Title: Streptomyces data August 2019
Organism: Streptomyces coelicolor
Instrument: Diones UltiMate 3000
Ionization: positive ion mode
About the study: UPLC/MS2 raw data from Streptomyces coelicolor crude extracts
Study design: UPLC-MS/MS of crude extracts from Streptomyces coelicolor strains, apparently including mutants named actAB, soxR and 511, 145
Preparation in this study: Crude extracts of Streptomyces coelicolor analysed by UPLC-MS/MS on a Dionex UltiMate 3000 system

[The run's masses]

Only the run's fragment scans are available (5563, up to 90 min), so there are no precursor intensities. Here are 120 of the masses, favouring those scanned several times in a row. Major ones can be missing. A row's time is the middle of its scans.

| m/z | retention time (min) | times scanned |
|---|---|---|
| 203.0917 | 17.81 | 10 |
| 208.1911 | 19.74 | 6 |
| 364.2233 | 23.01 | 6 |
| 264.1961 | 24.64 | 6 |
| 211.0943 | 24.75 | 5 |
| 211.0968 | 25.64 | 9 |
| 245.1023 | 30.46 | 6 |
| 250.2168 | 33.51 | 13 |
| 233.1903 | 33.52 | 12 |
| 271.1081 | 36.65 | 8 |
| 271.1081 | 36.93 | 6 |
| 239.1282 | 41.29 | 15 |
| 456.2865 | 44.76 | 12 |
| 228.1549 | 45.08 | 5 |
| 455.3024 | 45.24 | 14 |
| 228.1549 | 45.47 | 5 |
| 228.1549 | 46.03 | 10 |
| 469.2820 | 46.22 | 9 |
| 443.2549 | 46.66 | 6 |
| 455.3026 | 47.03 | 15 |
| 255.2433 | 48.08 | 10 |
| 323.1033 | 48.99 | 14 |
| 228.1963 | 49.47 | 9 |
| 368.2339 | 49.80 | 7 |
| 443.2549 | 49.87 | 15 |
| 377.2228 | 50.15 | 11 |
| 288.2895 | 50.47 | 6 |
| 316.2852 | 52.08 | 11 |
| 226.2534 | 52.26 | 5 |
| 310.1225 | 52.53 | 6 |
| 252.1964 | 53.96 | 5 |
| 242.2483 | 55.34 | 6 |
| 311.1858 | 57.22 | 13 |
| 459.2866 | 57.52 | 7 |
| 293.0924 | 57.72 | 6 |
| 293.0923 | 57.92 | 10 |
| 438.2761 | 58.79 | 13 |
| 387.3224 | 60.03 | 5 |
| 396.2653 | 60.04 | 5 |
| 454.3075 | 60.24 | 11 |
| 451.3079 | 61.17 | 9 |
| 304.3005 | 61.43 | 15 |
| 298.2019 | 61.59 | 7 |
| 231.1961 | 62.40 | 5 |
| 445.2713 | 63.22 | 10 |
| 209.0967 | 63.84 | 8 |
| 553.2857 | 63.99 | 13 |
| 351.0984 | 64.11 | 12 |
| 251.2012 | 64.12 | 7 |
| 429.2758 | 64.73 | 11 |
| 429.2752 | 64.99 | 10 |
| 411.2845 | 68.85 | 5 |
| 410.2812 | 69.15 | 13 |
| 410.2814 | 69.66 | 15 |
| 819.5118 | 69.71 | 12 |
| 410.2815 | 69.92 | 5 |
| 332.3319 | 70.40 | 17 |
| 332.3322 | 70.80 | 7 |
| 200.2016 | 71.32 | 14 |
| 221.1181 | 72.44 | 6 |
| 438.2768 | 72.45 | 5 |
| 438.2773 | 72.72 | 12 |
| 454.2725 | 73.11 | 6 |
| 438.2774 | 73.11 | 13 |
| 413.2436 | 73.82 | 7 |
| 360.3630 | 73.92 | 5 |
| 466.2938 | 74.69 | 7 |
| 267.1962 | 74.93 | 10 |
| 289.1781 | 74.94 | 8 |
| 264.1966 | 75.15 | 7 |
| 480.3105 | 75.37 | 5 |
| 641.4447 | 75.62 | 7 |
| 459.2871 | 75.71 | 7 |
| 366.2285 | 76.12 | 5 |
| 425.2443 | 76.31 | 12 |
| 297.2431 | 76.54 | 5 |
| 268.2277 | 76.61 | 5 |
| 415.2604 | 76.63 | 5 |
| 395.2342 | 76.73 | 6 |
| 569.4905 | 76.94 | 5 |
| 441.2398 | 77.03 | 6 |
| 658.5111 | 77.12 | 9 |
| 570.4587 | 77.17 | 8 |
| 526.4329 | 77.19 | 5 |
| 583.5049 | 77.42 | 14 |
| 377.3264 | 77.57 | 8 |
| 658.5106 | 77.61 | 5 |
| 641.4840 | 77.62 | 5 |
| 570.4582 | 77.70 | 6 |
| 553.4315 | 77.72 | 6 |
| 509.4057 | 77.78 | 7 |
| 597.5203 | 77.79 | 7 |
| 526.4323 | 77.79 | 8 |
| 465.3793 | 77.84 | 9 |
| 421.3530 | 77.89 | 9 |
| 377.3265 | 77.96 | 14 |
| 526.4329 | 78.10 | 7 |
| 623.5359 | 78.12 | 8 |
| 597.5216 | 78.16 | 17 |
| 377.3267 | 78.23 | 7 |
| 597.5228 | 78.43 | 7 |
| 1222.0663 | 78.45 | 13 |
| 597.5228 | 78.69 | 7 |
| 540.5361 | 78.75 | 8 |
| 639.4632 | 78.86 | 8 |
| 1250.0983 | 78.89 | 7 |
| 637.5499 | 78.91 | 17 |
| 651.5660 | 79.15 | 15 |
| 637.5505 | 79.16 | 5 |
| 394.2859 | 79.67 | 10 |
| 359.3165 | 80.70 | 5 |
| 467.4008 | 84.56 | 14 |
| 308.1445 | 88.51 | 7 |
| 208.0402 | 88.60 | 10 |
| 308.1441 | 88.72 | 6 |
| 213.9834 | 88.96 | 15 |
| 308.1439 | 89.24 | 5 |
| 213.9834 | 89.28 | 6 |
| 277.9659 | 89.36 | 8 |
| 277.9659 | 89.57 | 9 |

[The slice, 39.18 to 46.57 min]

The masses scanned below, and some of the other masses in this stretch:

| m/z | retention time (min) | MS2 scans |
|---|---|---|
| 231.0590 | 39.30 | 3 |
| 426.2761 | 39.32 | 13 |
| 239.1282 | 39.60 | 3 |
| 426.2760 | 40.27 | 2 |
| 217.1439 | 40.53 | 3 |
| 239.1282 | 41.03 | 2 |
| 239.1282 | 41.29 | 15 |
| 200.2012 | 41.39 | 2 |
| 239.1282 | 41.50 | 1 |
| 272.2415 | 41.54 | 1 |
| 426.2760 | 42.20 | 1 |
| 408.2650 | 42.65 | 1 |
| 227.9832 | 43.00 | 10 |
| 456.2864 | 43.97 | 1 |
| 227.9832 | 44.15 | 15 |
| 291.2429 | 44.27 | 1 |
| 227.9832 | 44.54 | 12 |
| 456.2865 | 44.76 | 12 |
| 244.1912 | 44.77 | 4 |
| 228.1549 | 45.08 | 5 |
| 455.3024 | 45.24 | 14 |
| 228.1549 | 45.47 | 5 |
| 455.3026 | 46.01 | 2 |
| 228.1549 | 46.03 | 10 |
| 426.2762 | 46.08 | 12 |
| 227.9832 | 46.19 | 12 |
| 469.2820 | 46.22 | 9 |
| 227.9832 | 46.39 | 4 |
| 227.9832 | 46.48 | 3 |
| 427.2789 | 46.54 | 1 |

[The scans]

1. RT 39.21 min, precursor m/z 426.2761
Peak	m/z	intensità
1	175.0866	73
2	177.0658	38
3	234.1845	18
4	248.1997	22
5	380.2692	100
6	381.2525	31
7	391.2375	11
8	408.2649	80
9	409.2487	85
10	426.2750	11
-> Composition C25H36N3O3+; not identified further. (p = 1.00).
Peaks: 426.2750 precursor | 409.2487 C25H33N2O3+ (loss of NH3) | 408.2649 C25H34N3O2+ (loss of H2O) | 391.2375 C25H31N2O2+ (loss of H2O + NH3) | 381.2525 C24H33N2O2+ (loss of CH3NO) | 380.2692 C24H34N3O+ (loss of CH2O2) | 234.1845 C15H24NO+ | 177.0658 C9H9N2O2+ | 175.0866 C10H11N2O+

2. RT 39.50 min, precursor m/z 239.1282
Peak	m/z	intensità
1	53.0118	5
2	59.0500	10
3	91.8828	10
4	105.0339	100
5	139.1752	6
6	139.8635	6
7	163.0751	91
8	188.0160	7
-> C13H19O4+; most likely C13H18O4 as [M+H]+. No structure assigned. (p = 0.96). Class: Benzene and substituted derivatives.
Peaks: 163.0751 C10H11O2+ (loss of C3H8O2) | 105.0339 C7H5O+ | 59.0500 C3H7O+

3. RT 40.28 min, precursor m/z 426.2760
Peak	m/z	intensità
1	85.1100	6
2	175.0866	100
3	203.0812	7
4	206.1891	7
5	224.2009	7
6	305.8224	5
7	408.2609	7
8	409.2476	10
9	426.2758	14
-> Composition C25H36N3O3+; not identified further. (p = 1.00).
Peaks: 426.2758 precursor | 409.2476 C25H33N2O3+ (loss of NH3) | 224.2009 C14H26NO+ | 203.0812 C11H11N2O2+ | 175.0866 C10H11N2O+

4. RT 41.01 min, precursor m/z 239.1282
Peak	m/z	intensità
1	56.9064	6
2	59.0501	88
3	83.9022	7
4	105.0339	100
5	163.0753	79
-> C13H19O4+; most likely C13H18O4 as [M+H]+. No structure assigned. (p = 0.99). Class: Benzene and substituted derivatives.
Peaks: 163.0753 C10H11O2+ (loss of C3H8O2) | 105.0339 C7H5O+ | 59.0501 C3H7O+

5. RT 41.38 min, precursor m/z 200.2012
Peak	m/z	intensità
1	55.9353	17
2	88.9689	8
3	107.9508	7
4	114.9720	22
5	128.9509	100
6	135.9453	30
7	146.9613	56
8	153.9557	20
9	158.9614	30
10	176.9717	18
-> Tentative composition C12H26NO+. Much of the strong signal is not assigned to this ion.

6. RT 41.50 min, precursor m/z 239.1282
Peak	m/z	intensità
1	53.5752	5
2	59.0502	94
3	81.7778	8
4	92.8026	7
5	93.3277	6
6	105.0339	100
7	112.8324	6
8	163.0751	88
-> C13H19O4+; most likely C13H18O4 as [M+H]+. No structure assigned. (p = 0.98).
Chance of each structure for C13H18O4 [M+H]+: 2-[2-(2-methoxyethoxy)ethoxy]-1-phenylethanone, COCCOCCOCC(=O)c1ccccc1, p=0.14 | 1-(2-hydroxypropoxy)propan-2-yl benzoate, CC(O)COCC(C)OC(=O)c1ccccc1, p=0.09 | something else, p=0.77
Peaks: 163.0751 C10H11O2+ (loss of C3H8O2) | 105.0339 C7H5O+ | 59.0502 C3H7O+

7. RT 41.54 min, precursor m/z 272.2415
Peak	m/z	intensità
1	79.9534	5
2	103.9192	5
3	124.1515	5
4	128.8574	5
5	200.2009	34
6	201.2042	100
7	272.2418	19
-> Tentative composition C15H31N2O2+. The selected precursor is its M+1 isotope peak.

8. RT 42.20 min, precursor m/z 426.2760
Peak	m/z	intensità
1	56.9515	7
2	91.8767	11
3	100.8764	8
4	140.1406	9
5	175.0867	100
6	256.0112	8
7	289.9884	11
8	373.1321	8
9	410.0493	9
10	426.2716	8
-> Tentative composition C25H36N3O3+. (p = 0.66).
Peaks: 426.2716 precursor | 175.0867 C10H11N2O+

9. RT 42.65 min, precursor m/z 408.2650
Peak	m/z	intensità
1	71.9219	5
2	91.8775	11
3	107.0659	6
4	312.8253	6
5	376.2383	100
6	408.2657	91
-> Tentative composition C25H34N3O2+. (p = 0.68).
Chance of each structure for C25H33N3O2 [M+H]+: CCC(O)CC1CCCCCCc2cc1c(C=C1N=C(c3ccc[nH]3)C=C1OC)[nH]2, p=0.12 | something else, p=0.88
Peaks: 408.2657 precursor | 376.2383 C24H30N3O+ (loss of CH4O)

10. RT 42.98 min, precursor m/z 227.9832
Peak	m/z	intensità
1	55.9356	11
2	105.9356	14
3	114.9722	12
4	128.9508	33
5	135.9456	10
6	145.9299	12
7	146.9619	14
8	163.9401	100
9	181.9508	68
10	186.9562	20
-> Reads as inorganic or metal-containing ion. (p = 0.80)

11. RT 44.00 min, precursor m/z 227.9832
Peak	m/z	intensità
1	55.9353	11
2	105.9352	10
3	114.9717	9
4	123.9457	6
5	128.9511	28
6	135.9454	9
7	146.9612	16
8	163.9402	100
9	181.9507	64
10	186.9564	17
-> Reads as inorganic or metal-containing ion. (p = 0.80)

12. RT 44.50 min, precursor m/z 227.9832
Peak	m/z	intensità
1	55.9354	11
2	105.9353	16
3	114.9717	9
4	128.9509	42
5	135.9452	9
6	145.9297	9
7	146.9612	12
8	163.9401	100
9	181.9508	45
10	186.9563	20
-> Reads as inorganic or metal-containing ion. (p = 0.80)

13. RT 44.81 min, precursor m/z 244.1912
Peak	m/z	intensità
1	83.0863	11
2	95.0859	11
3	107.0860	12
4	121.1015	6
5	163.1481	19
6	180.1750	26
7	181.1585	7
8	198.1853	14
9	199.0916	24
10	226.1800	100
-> C13H26NO3+; most likely C13H25NO3 as [M+H]+. No structure assigned. (p = 0.95). Class: Fatty Acyls.
Chance of each structure for C13H25NO3 [M+H]+: 13-amino-13-oxotridecanoic acid, NC(=O)CCCCCCCCCCCC(=O)O (in silico), p=0.21 | something else, p=0.79
Peaks: 226.1800 C13H24NO2+ (loss of H2O) | 198.1853 C12H24NO+ (loss of CH2O2) | 181.1585 C12H21O+ (loss of CH5NO2) | 180.1750 C12H22N+ (loss of CH2O2 + H2O) | 163.1481 C12H19+ | 121.1015 C9H13+ | 107.0860 C8H11+ | 95.0859 C7H11+ | 83.0863 C6H11+

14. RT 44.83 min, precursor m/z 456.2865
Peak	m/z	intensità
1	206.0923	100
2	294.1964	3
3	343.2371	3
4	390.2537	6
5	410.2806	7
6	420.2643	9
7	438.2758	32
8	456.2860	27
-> Level 4: C26H37N3O4 | [M+H]+.
Peaks: 456.2860 precursor | 438.2758 C26H36N3O3+ (loss of H2O) | 420.2643 C26H34N3O2+ (loss of 2 H2O) | 410.2806 C25H36N3O2+ (loss of CH2O2) | 390.2537 C25H32N3O+ | 206.0923 C10H12N3O2+

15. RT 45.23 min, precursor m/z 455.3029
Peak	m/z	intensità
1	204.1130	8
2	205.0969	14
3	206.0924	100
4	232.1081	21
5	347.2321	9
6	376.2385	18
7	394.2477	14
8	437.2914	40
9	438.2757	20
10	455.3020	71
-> Composition C26H39N4O3+; not identified further. (p = 0.90).
Peaks: 455.3020 precursor | 438.2757 C26H36N3O3+ (loss of NH3) | 437.2914 C26H37N4O2+ (loss of H2O) | 394.2477 C24H32N3O2+ (loss of C2H7NO) | 376.2385 C24H30N3O+ | 347.2321 C20H31N2O3+ | 232.1081 C12H14N3O2+ | 206.0924 C10H12N3O2+ | 205.0969 C11H13N2O2+ | 204.1130 C11H14N3O+

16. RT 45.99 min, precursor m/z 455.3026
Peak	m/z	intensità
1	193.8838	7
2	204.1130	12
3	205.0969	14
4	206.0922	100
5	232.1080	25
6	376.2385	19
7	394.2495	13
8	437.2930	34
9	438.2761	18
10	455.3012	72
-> Composition C26H39N4O3+; not identified further. (p = 0.90).
Peaks: 455.3012 precursor | 438.2761 C26H36N3O3+ (loss of NH3) | 437.2930 C26H37N4O2+ (loss of H2O) | 394.2495 C24H32N3O2+ (loss of C2H7NO) | 376.2385 C24H30N3O+ | 232.1080 C12H14N3O2+ | 206.0922 C10H12N3O2+ | 205.0969 C11H13N2O2+ | 204.1130 C11H14N3O+

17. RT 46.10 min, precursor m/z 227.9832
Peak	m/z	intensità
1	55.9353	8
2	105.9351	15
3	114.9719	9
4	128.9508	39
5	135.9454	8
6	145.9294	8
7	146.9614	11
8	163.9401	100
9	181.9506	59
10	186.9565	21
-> Reads as inorganic or metal-containing ion. (p = 0.80)

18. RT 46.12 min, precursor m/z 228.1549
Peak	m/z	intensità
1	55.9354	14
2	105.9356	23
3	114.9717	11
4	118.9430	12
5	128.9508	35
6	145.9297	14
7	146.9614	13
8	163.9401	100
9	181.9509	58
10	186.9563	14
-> Reads as inorganic or metal-containing ion. (p = 0.80)

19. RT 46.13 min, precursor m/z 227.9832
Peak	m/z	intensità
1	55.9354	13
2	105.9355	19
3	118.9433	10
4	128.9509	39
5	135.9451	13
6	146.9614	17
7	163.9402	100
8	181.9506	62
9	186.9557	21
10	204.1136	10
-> Reads as inorganic or metal-containing ion. (p = 0.80)

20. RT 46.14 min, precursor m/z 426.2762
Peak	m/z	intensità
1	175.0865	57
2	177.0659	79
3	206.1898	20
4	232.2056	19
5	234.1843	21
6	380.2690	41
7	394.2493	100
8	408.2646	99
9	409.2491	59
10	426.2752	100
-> Precursor loses NH3 to 409.2491, H2O to 408.2646, CH4O to 394.2493. No formula scored well. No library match.

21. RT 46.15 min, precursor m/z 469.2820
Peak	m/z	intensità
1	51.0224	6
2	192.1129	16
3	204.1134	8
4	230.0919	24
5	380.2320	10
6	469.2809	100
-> Candidate ion formulas, none certain: C26H37N4O4+, score 0.16. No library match.

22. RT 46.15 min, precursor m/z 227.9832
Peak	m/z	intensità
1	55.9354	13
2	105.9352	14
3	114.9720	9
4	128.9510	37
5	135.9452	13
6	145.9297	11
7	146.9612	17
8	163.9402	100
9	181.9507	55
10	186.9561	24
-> Reads as inorganic or metal-containing ion. (p = 0.80)

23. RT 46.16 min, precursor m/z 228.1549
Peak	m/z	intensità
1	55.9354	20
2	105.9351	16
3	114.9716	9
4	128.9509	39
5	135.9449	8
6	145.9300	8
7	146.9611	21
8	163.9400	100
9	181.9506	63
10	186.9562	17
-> Reads as inorganic or metal-containing ion. (p = 0.80)

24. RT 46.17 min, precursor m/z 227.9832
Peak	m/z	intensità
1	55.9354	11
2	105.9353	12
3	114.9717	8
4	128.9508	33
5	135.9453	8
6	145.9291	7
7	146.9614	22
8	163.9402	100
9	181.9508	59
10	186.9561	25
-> Reads as inorganic or metal-containing ion. (p = 0.80)

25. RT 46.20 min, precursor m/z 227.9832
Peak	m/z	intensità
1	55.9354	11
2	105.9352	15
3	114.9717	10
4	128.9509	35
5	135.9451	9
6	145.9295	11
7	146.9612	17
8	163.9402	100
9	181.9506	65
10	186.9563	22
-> Reads as inorganic or metal-containing ion. (p = 0.80)

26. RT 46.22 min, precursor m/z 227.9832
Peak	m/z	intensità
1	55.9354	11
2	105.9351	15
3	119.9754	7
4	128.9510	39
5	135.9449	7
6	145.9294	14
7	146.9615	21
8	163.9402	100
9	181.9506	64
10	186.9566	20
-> Reads as inorganic or metal-containing ion. (p = 0.80)

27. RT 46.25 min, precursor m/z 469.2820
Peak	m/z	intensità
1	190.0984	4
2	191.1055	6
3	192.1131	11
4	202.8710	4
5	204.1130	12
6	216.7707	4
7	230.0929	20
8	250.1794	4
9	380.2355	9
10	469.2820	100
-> Candidate ion formulas, none certain: C26H37N4O4+, score 0.11. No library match.

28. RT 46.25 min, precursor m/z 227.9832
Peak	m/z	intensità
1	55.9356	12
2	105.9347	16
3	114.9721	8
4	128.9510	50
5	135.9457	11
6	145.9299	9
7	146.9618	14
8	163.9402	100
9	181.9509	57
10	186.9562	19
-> Reads as inorganic or metal-containing ion. (p = 0.80)

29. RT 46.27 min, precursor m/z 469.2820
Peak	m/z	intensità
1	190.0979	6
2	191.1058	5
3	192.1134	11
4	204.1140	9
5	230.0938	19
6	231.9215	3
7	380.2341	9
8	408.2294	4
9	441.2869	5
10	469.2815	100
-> Precursor loses CO to 441.2869. Candidate ion formulas, none certain: C26H37N4O4+, score 0.16. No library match.

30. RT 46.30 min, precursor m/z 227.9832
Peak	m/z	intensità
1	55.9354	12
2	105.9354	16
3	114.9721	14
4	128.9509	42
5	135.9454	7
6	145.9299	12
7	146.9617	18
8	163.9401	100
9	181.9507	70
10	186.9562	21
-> Reads as inorganic or metal-containing ion. (p = 0.80)

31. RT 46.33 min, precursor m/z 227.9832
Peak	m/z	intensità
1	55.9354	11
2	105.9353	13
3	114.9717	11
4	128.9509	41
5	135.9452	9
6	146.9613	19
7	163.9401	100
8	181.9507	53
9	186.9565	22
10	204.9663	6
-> Reads as inorganic or metal-containing ion. (p = 0.80)

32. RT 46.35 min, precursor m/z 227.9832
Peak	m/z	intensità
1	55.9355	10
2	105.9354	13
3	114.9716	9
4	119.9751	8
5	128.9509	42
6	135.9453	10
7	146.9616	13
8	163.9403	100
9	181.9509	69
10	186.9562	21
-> Reads as inorganic or metal-containing ion. (p = 0.80)

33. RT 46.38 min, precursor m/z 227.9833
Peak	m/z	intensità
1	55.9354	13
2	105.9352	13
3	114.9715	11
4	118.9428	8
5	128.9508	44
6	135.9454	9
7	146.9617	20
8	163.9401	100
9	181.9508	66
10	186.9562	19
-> Reads as inorganic or metal-containing ion. (p = 0.80)

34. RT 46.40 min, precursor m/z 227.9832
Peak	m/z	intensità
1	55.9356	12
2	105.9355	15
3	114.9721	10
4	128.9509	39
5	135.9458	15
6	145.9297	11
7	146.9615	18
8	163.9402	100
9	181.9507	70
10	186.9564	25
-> Reads as inorganic or metal-containing ion. (p = 0.80)

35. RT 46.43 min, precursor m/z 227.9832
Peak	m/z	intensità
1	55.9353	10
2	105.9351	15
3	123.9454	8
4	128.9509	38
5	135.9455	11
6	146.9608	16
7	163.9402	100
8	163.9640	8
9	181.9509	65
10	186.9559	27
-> Reads as inorganic or metal-containing ion. (p = 0.80)

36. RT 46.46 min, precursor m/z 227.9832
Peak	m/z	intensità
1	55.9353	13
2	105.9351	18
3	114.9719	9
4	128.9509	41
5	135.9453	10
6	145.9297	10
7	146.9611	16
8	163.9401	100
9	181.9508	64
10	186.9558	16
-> Reads as inorganic or metal-containing ion. (p = 0.80)

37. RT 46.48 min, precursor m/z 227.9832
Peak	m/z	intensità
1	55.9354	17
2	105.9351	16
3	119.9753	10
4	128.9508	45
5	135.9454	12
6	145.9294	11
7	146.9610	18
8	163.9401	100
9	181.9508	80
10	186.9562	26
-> Reads as inorganic or metal-containing ion. (p = 0.80)

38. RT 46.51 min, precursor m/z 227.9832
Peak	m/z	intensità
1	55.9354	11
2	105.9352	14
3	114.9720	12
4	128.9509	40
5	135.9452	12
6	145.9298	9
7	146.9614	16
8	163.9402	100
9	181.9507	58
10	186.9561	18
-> Reads as inorganic or metal-containing ion. (p = 0.80)

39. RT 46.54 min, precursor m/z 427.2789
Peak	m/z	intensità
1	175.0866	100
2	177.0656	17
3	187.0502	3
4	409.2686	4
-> Candidate ion formulas, none certain: C22H39N2O6+, score 0.49; C20H40N2NaO6+, score 0.13. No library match.

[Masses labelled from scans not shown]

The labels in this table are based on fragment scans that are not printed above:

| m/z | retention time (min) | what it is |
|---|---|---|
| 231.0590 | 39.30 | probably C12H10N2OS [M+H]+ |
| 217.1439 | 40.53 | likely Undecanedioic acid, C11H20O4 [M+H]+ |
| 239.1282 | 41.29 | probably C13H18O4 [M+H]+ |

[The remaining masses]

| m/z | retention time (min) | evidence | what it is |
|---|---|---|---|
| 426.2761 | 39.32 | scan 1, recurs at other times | C25H36N3O3+ (perhaps background, or a peak's tail) |
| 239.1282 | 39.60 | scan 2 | probably C13H18O4 [M+H]+ |
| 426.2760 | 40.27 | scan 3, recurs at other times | C25H36N3O3+ (perhaps background, or a peak's tail) |
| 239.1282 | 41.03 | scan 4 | probably C13H18O4 [M+H]+ |
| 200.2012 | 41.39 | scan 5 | tentatively C12H26NO+ (the spectrum may be mixed) |
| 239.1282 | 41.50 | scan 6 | probably C13H18O4 [M+H]+ |
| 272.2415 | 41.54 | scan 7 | perhaps an isotope peak of C15H31N2O2+ |
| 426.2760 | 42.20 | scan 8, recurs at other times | tentatively C25H36N3O3+ (perhaps background, or a peak's tail) |
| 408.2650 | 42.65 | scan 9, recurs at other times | tentatively C25H34N3O2+ (perhaps background, or a peak's tail) |
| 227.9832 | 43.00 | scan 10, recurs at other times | probably an inorganic or metal-containing ion (perhaps background, or a peak's tail) |
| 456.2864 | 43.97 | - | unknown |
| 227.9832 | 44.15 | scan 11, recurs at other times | probably an inorganic or metal-containing ion (perhaps background, or a peak's tail) |
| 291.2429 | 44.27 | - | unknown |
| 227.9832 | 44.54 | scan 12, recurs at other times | probably an inorganic or metal-containing ion (perhaps background, or a peak's tail) |
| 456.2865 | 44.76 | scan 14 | probably C26H37N3O4 [M+H]+ |
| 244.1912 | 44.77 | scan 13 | probably C13H25NO3 [M+H]+ |
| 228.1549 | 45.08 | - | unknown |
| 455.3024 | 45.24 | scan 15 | C26H39N4O3+ |
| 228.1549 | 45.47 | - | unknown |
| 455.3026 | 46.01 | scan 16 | C26H39N4O3+ |
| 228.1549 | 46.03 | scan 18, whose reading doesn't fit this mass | unknown |
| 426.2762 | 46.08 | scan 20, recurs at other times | unknown (perhaps background, or a peak's tail) |
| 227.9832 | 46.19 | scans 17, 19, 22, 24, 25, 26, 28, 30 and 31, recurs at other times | probably an inorganic or metal-containing ion (perhaps background, or a peak's tail) |
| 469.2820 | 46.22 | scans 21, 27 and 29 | unknown |
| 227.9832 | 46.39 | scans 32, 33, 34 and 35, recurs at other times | probably an inorganic or metal-containing ion (perhaps background, or a peak's tail) |
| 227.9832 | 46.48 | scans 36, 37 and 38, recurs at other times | probably an inorganic or metal-containing ion (perhaps background, or a peak's tail) |
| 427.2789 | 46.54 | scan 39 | unknown |